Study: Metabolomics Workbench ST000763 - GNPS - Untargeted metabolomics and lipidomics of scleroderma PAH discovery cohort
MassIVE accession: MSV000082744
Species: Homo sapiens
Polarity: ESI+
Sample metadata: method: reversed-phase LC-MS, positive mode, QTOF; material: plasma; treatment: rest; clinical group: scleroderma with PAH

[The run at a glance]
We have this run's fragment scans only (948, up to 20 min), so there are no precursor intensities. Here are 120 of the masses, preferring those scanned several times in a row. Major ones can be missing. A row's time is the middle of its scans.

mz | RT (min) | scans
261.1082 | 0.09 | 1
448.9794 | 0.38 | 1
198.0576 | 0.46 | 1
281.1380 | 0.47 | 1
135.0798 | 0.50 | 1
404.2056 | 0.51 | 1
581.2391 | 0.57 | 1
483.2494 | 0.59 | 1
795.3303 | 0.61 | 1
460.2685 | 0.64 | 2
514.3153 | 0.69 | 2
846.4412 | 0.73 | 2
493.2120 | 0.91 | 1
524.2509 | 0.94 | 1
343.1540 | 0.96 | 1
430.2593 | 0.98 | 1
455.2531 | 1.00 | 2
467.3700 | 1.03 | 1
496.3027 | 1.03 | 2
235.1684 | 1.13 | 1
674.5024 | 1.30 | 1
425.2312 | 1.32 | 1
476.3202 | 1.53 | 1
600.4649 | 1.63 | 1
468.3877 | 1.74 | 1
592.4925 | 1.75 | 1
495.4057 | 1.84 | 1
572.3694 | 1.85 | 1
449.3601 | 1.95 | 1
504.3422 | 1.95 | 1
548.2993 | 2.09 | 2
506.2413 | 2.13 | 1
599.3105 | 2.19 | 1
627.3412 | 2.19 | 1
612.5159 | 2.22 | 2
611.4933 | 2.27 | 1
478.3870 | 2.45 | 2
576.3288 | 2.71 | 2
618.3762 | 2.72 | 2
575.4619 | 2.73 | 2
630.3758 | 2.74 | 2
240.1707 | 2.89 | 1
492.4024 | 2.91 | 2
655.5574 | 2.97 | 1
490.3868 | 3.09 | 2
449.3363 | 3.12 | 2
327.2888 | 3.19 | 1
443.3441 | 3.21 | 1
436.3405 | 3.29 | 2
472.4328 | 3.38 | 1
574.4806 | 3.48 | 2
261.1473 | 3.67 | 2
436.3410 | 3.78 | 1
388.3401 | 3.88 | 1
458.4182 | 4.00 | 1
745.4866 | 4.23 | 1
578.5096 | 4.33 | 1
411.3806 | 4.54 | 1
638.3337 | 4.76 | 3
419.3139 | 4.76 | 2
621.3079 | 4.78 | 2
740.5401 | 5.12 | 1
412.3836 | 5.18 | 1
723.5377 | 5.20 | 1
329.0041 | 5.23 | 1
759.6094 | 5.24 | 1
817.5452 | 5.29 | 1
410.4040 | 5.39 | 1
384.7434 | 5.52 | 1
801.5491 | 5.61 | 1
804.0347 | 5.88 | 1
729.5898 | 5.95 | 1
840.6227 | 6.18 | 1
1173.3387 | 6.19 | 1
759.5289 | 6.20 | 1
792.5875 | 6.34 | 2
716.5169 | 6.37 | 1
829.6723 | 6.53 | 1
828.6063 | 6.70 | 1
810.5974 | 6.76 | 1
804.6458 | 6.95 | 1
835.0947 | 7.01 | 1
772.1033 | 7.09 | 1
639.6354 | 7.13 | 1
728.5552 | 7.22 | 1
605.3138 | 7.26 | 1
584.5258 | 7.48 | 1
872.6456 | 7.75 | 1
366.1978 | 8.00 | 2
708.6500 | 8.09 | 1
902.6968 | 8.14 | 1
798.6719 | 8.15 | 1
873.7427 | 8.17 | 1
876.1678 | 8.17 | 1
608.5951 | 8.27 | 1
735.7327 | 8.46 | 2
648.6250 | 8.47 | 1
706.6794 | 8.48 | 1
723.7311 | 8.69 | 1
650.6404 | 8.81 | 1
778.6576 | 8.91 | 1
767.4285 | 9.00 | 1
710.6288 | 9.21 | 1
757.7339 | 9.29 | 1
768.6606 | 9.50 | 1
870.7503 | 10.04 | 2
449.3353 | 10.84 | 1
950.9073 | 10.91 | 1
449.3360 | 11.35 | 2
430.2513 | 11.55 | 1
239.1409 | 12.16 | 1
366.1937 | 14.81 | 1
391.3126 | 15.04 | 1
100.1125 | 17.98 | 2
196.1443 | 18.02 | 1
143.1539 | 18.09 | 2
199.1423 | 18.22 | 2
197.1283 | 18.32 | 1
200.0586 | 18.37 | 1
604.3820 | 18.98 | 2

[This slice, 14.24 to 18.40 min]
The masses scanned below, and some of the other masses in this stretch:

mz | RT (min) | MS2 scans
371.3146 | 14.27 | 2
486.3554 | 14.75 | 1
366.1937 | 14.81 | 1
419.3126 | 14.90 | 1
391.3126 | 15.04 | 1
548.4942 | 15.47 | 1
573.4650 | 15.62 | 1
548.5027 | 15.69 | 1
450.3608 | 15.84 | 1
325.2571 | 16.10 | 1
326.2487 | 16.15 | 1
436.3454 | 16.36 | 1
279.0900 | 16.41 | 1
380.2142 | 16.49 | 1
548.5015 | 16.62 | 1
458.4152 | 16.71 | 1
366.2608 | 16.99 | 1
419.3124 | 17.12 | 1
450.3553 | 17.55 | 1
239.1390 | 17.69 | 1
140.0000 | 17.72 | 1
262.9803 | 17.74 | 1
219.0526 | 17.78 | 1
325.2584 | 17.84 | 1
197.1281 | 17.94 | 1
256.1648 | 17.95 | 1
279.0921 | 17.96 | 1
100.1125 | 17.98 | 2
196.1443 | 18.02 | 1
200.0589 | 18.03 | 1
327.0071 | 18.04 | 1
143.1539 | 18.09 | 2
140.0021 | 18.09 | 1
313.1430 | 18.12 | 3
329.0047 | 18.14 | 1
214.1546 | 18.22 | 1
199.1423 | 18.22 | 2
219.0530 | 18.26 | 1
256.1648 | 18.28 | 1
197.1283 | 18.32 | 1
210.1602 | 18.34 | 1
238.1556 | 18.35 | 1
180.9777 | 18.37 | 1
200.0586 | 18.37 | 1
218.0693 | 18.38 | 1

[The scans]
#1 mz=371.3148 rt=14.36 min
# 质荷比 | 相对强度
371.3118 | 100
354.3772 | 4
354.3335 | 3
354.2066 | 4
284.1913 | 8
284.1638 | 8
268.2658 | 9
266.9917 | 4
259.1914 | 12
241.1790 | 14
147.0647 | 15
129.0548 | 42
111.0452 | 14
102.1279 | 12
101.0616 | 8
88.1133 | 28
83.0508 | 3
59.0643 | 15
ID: By mass alone: 111.0452 C6H7O2+, 102.1279 C6H16N+, 88.1133 C5H14N+. Formula: undetermined. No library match.

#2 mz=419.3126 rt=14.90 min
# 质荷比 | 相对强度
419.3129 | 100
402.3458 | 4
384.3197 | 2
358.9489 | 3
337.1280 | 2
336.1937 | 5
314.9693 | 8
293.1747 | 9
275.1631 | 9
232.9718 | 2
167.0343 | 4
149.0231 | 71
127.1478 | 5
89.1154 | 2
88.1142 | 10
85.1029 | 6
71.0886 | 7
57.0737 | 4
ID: [M+H]+ of C26H42O4; a weak lead is Diisononyl phthalate, CC(C)CCCCCCOC(=O)c1ccccc1C(=O)OCCCCCCC(C)C or something close to it. A better scan would help confirm this. Estimated probability 0.51.
Annotated peaks:
- m/z 127.1478 C9H19+
- m/z 149.0231 C8H5O3+
- m/z 167.0343 C8H7O4+
- m/z 275.1631 C17H23O3+
- m/z 293.1747 C17H25O4+
- m/z 419.3129 C26H43O4+ (precursor)

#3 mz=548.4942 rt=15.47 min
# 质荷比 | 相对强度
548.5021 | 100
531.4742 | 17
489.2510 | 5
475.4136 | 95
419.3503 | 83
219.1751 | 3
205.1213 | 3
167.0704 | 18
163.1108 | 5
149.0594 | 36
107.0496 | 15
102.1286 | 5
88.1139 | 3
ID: By mass alone: 107.0496 C7H7O+, 102.1286 C6H16N+. Formula: undetermined. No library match.

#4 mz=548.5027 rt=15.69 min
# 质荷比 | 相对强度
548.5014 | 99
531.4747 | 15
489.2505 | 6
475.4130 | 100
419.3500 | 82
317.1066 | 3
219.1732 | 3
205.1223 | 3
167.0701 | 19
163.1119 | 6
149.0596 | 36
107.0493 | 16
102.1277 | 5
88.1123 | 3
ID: [M+NH4]+ of C35H62O3; probably Irganox 1076, CCCCCCCCCCCCCCCCCCOC(=O)CCc1cc(C(C)(C)C)c(O)c(C(C)(C)C)c1 or a near isomer. Estimated probability 0.87. Likely class: Fatty Acyls.
Annotated peaks:
- m/z 107.0493 C7H7O+
- m/z 149.0596 C9H9O2+
- m/z 163.1119 C11H15O+
- m/z 167.0701 C9H11O3+
- m/z 419.3500 C27H47O3+
- m/z 475.4130 C31H55O3+ (loss of C4H11N)
- m/z 531.4747 C35H63O3+ (loss of NH3)
- m/z 548.5014 C35H66NO3+ (precursor)
Possible structures for C35H62O3 [M+NH4]+ (probability):
- Irganox 1076, CCCCCCCCCCCCCCCCCCOC(=O)CCc1cc(C(C)(C)C)c(O)c(C(C)(C)C)c1 45%
- octadecyl 3-(2,3-ditert-butyl-4-hydroxyphenyl)propanoate, CCCCCCCCCCCCCCCCCCOC(=O)CCc1ccc(O)c(C(C)(C)C)c1C(C)(C)C 3%
- something else 52%

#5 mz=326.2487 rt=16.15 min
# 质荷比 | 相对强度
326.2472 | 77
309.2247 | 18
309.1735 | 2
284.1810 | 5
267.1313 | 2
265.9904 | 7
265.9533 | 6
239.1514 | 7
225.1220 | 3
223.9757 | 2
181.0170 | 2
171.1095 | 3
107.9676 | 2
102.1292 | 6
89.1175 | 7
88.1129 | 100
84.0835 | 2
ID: Ion formula probably C22H32NO+. A better scan would help confirm this. Estimated probability 0.75.
Annotated peaks:
- m/z 88.1129 C5H14N+
- m/z 326.2472 C22H32NO+ (precursor)

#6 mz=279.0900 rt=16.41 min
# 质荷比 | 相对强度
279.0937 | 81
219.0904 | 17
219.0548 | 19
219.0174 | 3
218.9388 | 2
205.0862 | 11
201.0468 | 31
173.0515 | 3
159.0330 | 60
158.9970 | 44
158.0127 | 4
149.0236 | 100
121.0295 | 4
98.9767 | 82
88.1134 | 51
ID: Likely metal adduct ion. Estimated probability 0.56.

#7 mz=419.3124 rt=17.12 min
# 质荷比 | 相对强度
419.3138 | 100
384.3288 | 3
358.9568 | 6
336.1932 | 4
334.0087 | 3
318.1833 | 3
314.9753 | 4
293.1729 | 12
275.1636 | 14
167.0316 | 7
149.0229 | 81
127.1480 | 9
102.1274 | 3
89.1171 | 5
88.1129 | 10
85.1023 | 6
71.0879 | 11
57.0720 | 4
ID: [M+H]+ of C26H42O4; probably Diisononyl phthalate, CC(C)CCCCCCOC(=O)c1ccccc1C(=O)OCCCCCCC(C)C or a near isomer. A better scan would help confirm this. Estimated probability 0.71.
Annotated peaks:
- m/z 85.1023 C6H13+
- m/z 127.1480 C9H19+
- m/z 149.0229 C8H5O3+
- m/z 275.1636 C17H23O3+
- m/z 293.1729 C17H25O4+
- m/z 419.3138 C26H43O4+ (precursor)

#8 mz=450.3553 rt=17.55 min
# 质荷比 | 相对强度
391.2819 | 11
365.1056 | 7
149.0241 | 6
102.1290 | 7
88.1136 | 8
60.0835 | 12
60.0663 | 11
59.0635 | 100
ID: Precursor loses C3H9N to 391.2819. By mass alone: 102.1290 C6H16N+. Formula: undetermined. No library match.

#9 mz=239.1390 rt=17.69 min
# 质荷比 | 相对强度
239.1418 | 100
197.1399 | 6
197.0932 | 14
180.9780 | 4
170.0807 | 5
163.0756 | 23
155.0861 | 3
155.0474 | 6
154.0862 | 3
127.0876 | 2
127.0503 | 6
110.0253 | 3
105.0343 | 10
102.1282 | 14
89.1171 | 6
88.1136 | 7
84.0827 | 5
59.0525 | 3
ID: Precursor loses C3H6 to 197.0932. By mass alone: 127.0876 C6H11N2O+, 102.1282 C6H16N+. Candidate ion formulas, none certain: C12H19N2O3+, score 0.13. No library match.

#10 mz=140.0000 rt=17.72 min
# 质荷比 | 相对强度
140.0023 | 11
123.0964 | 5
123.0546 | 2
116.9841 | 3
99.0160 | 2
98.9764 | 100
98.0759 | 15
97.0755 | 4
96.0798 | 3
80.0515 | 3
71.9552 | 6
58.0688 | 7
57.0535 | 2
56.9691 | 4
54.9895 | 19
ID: Likely inorganic or metal-containing ion. Estimated probability 0.80.

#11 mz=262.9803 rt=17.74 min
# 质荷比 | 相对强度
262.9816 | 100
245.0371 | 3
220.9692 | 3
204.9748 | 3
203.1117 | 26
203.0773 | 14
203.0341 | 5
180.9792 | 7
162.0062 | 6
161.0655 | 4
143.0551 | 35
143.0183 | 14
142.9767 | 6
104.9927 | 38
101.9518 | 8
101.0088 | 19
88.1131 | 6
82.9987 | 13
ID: Formula: undetermined. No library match.

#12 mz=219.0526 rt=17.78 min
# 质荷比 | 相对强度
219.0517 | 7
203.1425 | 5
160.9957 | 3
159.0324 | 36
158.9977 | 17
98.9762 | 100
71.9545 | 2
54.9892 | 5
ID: Likely metal adduct ion. Estimated probability 0.60.

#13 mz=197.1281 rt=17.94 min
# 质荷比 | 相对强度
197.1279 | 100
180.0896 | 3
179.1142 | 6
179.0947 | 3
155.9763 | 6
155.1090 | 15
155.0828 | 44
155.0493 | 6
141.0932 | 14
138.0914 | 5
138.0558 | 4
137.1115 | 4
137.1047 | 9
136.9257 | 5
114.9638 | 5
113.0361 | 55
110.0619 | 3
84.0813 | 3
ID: Ion formula probably C10H17N2O2+. A better scan would help confirm this.

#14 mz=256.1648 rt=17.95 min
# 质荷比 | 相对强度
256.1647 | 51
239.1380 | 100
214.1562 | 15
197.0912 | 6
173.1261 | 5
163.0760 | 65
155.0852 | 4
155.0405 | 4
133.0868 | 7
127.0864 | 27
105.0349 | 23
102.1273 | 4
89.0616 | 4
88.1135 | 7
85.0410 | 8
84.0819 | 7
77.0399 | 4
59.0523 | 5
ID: Ion formula probably C12H22N3O3+. Estimated probability 0.87.
Annotated peaks:
- m/z 84.0819 C5H10N+
- m/z 127.0864 C6H11N2O+
- m/z 163.0760 C10H11O2+
- m/z 197.0912 C9H13N2O3+ (loss of C3H9N)
- m/z 239.1380 C12H19N2O3+ (loss of NH3)
- m/z 256.1647 C12H22N3O3+ (precursor)

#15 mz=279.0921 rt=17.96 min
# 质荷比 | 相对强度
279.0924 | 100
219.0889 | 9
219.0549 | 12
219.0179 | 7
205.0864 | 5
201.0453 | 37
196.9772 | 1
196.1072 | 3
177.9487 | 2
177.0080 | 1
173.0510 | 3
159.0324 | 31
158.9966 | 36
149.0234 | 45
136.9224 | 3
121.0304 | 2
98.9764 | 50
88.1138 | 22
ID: Ion formula C18H16OP+; adduct and structure open. Much of the strong signal is not assigned to this ion.

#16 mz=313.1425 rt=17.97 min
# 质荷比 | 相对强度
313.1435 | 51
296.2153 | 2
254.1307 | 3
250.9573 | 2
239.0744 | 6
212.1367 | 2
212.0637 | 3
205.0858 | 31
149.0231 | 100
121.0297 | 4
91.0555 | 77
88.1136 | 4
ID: [M+H]+ of C19H20O4; probably Benzyl butyl phthalate, CCCCOC(=O)c1ccccc1C(=O)OCc1ccccc1 or a near isomer. Estimated probability 0.80.
Annotated peaks:
- m/z 149.0231 C8H5O3+
- m/z 205.0858 C12H13O3+
- m/z 313.1435 C19H21O4+ (precursor)
Possible structures for C19H20O4 [M+H]+ (probability):
- Benzyl butyl phthalate, CCCCOC(=O)c1ccccc1C(=O)OCc1ccccc1 44%
- something else 56%

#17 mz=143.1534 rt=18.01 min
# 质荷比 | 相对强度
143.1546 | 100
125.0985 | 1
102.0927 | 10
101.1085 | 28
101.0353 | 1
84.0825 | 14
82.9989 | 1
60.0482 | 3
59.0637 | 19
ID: Ion C8H19N2+, likely [M+H]+ of C8H18N2; structure open.

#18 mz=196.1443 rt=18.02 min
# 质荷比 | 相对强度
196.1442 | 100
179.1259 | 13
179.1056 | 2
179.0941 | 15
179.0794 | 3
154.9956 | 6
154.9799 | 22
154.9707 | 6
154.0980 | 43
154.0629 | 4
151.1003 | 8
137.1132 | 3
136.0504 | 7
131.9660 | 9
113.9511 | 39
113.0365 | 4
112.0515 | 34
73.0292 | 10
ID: Precursor loses C3H6 to 154.0980. Formula: undetermined. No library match.

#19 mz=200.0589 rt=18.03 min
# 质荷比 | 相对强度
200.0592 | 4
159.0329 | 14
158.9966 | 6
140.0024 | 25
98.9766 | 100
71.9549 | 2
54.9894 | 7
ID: Likely calcium adduct ion: CaC7H14NO3+. Estimated probability 0.58.

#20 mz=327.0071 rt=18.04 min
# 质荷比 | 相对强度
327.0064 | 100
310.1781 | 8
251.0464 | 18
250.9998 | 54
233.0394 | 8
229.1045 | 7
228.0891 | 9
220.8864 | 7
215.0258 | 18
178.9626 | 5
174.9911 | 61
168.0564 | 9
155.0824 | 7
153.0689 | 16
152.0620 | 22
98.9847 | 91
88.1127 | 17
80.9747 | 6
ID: Ion C9H19Cl3O4P+, likely [M+H]+ of C9H18Cl3O4P; structure open.

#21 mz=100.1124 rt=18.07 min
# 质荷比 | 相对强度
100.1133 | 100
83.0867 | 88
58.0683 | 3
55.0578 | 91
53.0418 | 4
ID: Ion formula C6H14N+; adduct and structure open.

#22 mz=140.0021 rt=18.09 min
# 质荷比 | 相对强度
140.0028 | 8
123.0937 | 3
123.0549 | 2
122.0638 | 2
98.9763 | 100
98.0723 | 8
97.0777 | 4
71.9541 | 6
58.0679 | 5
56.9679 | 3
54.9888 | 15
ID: Likely inorganic or metal-containing ion. Estimated probability 0.80.

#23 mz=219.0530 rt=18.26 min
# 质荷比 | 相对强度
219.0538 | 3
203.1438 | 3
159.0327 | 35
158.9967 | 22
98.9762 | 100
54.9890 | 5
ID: Likely metal adduct ion. Estimated probability 0.60.

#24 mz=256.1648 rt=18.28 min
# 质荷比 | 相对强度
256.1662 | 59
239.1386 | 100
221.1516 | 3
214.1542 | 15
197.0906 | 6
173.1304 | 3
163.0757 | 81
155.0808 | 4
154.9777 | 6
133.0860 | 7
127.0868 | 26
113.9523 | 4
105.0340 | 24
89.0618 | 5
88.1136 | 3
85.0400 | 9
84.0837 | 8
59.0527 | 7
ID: Ion formula probably C12H22N3O3+. Estimated probability 0.87.
Annotated peaks:
- m/z 85.0400 C3H5N2O+
- m/z 105.0340 C7H5O+
- m/z 127.0868 C6H11N2O+
- m/z 155.0808 C7H11N2O2+
- m/z 163.0757 C10H11O2+
- m/z 214.1542 C10H20N3O2+ (loss of C2H2O)
- m/z 239.1386 C12H19N2O3+ (loss of NH3)
- m/z 256.1662 C12H22N3O3+ (precursor)

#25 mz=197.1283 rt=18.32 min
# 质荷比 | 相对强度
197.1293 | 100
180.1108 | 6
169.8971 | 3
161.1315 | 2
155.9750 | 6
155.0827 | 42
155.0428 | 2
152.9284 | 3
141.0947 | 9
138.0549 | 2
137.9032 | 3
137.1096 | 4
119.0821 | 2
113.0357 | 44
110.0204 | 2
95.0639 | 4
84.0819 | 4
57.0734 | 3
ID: Ion C10H17N2O2+, likely [M+H]+ of C10H16N2O2; structure open. A better scan would help confirm this. Estimated probability 0.82.
Annotated peaks:
- m/z 84.0819 C5H10N+
- m/z 113.0357 C4H5N2O2+ (loss of C6H12)
- m/z 119.0821 C4H11N2O2+ (loss of C6H6)
- m/z 155.0827 C7H11N2O2+ (loss of C3H6)
- m/z 197.1293 C10H17N2O2+ (precursor)

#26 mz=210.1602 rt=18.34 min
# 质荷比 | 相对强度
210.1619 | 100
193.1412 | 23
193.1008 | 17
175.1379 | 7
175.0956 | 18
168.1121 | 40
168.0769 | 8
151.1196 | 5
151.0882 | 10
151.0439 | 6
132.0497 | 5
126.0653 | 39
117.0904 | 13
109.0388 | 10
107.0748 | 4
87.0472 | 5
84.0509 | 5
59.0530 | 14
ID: Ion formula probably C11H20N3O+. A better scan would help confirm this.

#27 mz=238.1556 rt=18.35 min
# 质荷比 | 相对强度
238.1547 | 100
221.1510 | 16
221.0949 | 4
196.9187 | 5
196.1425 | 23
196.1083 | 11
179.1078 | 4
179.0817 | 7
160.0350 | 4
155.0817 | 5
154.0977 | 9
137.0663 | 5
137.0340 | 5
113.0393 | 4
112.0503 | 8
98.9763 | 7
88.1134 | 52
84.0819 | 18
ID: By mass alone: 84.0819 C5H10N+. Commonly read as 84.0819 (lysine or pipecolate immonium), though other structures fit. Formula: undetermined. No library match.

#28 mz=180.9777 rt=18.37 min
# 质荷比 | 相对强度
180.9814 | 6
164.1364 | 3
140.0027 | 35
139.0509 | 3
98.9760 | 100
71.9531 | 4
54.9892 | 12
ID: Likely inorganic or metal-containing ion. Estimated probability 0.80.

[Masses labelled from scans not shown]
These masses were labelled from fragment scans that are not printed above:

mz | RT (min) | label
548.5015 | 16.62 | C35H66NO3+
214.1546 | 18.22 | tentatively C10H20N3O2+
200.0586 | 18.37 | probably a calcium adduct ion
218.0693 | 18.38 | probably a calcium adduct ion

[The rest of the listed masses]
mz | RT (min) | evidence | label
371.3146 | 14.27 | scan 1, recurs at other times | no label (perhaps background, or a peak's tail)
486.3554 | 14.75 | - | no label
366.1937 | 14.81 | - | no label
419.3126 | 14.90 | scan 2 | tentatively Diisononyl phthalate or an isomer, C26H42O4 [M+H]+, usually a lab contaminant
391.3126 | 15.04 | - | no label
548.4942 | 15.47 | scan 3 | no label
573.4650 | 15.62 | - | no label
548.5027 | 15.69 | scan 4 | likely Irganox 1076 or an isomer, C35H62O3 [M+NH4]+, usually a lab contaminant
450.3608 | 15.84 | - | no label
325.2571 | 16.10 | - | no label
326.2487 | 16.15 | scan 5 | tentatively C22H32NO+
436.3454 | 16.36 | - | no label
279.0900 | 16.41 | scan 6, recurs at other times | probably a metal adduct ion (perhaps background, or a peak's tail)
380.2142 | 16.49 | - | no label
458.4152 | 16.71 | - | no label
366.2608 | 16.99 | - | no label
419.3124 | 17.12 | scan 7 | likely Diisononyl phthalate or an isomer, C26H42O4 [M+H]+, usually a lab contaminant
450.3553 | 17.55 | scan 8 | no label
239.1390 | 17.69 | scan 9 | no label
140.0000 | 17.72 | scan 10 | probably an inorganic or metal-containing ion
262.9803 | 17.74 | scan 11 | no label
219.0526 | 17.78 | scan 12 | probably a metal adduct ion
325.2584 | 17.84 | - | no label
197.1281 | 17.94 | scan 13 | tentatively C10H17N2O2+
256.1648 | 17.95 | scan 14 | tentatively C12H22N3O3+
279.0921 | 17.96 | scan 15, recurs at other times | probably C18H16OP+ (the spectrum may be mixed) (perhaps background, or a peak's tail)
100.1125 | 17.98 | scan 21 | probably C6H14N+
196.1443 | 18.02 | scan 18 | no label
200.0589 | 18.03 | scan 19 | probably a calcium adduct ion
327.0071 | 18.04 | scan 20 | probably C9H18Cl3O4P [M+H]+
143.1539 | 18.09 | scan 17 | probably C8H18N2 [M+H]+
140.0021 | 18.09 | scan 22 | probably an inorganic or metal-containing ion
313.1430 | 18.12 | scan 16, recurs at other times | likely Benzyl butyl phthalate or an isomer, C19H20O4 [M+H]+, usually a lab contaminant (perhaps background, or a peak's tail)
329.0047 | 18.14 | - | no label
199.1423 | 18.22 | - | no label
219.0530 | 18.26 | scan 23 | probably a metal adduct ion
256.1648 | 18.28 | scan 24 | tentatively C12H22N3O3+
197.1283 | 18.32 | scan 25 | probably C10H16N2O2 [M+H]+
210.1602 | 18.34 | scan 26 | tentatively C11H20N3O+
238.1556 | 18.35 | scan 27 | no label
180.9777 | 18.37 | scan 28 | probably an inorganic or metal-containing ion